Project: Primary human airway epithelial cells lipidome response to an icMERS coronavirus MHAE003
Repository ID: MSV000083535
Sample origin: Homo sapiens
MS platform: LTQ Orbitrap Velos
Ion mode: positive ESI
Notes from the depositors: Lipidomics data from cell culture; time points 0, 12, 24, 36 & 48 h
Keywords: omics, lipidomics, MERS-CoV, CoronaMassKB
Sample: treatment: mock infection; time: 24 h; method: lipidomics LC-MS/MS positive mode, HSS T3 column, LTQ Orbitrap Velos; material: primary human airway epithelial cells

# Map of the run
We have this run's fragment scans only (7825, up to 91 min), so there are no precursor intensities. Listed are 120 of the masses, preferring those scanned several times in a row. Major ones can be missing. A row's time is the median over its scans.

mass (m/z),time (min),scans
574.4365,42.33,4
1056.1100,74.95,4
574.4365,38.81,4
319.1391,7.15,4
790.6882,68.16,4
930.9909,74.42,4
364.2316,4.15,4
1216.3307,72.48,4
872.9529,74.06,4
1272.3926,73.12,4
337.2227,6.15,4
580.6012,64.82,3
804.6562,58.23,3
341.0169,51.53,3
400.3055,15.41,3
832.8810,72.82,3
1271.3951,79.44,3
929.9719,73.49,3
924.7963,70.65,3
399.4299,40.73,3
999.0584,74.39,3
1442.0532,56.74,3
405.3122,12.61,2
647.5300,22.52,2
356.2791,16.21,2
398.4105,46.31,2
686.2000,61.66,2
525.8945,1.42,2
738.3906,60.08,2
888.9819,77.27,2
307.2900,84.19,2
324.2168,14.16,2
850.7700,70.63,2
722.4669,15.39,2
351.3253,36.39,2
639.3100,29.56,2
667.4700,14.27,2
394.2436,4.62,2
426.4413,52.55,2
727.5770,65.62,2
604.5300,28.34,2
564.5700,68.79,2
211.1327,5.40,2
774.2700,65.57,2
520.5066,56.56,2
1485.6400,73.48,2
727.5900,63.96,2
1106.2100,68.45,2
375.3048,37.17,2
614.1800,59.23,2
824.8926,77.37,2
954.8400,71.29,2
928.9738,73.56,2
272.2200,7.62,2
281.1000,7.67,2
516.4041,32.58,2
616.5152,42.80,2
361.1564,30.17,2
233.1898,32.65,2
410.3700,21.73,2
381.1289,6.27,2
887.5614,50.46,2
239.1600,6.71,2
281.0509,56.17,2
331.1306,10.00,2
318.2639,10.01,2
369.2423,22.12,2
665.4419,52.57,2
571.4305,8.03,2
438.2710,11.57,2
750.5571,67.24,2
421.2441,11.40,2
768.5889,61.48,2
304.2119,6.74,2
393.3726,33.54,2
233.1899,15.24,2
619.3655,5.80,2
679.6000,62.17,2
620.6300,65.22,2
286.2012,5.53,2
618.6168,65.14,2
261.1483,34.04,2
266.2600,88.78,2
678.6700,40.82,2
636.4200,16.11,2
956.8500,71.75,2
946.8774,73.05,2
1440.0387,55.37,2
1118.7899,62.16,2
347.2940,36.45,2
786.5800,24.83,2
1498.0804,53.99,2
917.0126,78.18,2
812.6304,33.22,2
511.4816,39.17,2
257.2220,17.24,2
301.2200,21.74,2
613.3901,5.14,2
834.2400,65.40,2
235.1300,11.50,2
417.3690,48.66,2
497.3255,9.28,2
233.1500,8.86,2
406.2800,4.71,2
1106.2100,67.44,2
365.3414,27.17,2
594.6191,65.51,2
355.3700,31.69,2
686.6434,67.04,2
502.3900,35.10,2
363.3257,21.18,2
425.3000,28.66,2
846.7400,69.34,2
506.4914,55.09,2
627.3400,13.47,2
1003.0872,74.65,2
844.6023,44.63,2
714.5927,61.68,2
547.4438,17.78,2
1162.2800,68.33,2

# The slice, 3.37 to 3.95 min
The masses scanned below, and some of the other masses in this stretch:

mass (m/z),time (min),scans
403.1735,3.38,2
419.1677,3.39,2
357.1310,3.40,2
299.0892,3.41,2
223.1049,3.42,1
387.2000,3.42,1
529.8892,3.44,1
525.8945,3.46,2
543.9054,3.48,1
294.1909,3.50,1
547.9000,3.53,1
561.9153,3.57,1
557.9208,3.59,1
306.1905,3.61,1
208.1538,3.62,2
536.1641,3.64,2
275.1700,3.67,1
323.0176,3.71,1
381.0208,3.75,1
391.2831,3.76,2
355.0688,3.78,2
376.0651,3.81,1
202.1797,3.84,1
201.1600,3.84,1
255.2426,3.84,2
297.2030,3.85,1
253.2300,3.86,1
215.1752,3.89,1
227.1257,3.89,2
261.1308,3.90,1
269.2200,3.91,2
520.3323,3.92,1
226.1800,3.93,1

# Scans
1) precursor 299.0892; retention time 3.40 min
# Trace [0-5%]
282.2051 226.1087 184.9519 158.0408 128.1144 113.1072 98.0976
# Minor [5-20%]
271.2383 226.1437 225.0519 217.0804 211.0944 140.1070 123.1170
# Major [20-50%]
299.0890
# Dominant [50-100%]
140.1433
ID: Unassigned.

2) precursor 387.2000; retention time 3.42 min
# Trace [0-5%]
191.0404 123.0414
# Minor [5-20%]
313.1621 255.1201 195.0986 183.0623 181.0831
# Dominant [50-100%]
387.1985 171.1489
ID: Best ion formula, uncertain: C17H32NaO8+. A better scan would help confirm this. Some main peaks are unassigned, so the spectrum may be mixed.

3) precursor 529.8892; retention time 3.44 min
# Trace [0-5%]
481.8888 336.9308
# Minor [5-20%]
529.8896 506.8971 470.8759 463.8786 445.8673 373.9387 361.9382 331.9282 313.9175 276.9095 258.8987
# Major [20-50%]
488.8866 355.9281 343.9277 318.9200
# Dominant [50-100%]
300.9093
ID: Likely inorganic or metal-containing ion.

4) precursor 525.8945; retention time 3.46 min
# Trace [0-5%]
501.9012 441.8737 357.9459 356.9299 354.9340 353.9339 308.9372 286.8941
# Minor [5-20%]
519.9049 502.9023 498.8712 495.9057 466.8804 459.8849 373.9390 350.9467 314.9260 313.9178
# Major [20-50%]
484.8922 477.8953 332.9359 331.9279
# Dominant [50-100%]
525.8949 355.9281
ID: Likely inorganic or metal-containing ion.

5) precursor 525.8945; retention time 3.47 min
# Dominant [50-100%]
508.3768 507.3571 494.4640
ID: Likely inorganic or metal-containing ion. A better scan would help confirm this.

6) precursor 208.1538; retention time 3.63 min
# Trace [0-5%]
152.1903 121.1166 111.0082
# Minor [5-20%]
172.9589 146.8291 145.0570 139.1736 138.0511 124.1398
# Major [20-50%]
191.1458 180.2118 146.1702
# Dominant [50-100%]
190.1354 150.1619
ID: Composition C9H22NO4+; not identified further. A better scan would help confirm this. Some main peaks are unassigned, so the spectrum may be mixed.

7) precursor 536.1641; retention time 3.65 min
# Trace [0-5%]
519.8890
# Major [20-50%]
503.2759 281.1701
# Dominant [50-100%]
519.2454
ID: Likely siloxane background ion. A better scan would help confirm this.

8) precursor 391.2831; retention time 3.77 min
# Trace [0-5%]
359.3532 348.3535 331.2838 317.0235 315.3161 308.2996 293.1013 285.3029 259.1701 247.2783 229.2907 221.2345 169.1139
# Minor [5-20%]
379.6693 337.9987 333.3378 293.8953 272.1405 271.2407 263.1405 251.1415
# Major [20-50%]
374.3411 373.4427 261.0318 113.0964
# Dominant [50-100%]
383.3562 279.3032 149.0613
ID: Composition C24H39O4+; not identified further. Some main peaks are unassigned, so the spectrum may be mixed.

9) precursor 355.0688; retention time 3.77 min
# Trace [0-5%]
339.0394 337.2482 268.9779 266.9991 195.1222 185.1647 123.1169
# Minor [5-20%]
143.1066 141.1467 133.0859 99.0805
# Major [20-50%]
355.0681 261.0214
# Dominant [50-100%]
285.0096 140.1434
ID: Likely siloxane background ion.

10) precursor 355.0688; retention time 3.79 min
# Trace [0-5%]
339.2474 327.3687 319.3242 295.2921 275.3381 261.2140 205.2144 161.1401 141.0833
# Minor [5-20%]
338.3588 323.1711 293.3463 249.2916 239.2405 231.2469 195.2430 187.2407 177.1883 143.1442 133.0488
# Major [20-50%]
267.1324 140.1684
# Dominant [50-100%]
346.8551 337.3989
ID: Likely siloxane background ion. A better scan would help confirm this.

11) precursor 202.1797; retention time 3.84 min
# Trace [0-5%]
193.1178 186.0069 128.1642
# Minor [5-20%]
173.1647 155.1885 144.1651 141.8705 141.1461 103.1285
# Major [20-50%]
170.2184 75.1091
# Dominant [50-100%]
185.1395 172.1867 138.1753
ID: Composition C11H24NO2+; not identified further. Some main peaks are unassigned, so the spectrum may be mixed.

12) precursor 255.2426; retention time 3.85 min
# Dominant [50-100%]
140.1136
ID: Composition C15H31N2O+; not identified further. A better scan would help confirm this. Some main peaks are unassigned, so the spectrum may be mixed.

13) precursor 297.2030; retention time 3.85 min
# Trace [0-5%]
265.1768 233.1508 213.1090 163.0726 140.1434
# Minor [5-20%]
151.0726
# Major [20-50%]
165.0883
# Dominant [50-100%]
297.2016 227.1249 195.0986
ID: No confident match or formula.

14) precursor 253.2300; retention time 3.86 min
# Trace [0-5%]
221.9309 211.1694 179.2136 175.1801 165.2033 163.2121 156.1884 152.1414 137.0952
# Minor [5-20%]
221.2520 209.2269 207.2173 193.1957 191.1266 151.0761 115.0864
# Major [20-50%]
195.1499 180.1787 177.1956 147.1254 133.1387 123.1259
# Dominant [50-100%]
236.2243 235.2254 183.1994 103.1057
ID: No confident match or formula.

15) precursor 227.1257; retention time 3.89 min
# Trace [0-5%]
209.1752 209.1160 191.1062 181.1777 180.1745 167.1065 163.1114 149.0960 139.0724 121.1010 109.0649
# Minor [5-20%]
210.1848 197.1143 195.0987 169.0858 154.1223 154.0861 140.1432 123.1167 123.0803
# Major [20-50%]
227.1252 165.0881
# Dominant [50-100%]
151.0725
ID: Best ion formula, uncertain: C12H19O4+. This spectrum alone may not be enough to confirm it.

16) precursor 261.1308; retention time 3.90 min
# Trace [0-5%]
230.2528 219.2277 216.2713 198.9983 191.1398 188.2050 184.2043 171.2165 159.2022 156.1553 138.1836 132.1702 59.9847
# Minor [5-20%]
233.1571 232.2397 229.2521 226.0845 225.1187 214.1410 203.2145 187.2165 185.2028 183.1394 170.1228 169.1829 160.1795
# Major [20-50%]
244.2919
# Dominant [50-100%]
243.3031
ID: Best ion formula, uncertain: C10H22NaO6+. This ion alone may not settle the call. Some main peaks are unassigned, so the spectrum may be mixed.

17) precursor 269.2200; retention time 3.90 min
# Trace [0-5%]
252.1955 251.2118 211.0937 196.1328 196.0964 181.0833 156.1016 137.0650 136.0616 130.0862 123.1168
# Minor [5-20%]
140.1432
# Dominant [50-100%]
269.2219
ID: Likely formula C15H28N2O2 ([M+H]+, ion C15H29N2O2+).
Peaks: 269.2219: C15H29N2O2+ (precursor); 252.1955: C15H26NO2+; 251.2118: C15H27N2O+; 196.1328: C11H18NO2+; 156.1016: C8H14NO2+; 140.1432: C9H18N+; 130.0862: C6H12NO2+; 123.1168: C9H15+

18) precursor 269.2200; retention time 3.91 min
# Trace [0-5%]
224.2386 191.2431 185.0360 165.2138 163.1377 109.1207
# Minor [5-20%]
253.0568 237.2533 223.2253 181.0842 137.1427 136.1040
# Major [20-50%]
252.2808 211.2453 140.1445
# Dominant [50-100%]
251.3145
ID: Best ion formula, uncertain: C15H29N2O2+. A better scan would help confirm this. Some main peaks are unassigned, so the spectrum may be mixed.

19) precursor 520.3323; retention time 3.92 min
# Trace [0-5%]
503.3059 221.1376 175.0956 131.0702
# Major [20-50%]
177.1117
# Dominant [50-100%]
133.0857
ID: Likely undecaethylene glycol, OCCOCCOCCOCCOCCOCCOCCOCCOCCOCCOCCO (C22H46O12, [M+NH4]+).
Peaks: 177.1117: C8H17O4+ from *CCOCCOCCOCCO; 133.0857: C6H13O3+ from *CCOCCOCCO; 131.0702: C6H11O3+
Ranked candidates for C22H46O12 [M+NH4]+: undecaethylene glycol, OCCOCCOCCOCCOCCOCCOCCOCCOCCOCCOCCO: 87%; none of these: 13%

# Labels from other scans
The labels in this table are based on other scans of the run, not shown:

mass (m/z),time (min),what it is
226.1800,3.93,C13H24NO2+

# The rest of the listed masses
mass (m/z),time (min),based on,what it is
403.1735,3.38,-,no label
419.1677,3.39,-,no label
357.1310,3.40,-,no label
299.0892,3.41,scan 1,no label
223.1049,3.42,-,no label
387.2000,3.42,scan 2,tentatively C17H32NaO8+ (the spectrum may be mixed)
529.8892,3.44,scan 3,probably an inorganic or metal-containing ion
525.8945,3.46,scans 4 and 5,probably an inorganic or metal-containing ion
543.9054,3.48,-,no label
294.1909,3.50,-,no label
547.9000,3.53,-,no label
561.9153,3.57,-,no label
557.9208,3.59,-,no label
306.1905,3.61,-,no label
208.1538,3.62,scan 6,probably C9H22NO4+ (the spectrum may be mixed)
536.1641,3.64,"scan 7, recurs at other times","probably a siloxane background ion (perhaps background, or a peak's tail)"
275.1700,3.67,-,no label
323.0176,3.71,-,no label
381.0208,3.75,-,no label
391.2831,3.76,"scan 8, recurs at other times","probably C24H39O4+ (the spectrum may be mixed) (perhaps background, or a peak's tail)"
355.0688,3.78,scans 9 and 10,probably a siloxane background ion
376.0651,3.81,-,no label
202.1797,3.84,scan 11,probably C11H24NO2+ (the spectrum may be mixed)
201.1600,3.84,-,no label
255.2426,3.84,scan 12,probably C15H31N2O+ (the spectrum may be mixed)
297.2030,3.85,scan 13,no label
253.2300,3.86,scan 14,no label
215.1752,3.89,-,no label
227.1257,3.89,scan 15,tentatively C12H19O4+
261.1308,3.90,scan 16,tentatively C10H22NaO6+ (the spectrum may be mixed)
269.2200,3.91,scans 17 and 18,probably C15H28N2O2 [M+H]+
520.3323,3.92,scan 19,"likely undecaethylene glycol, C22H46O12 [M+NH4]+, usually a lab contaminant"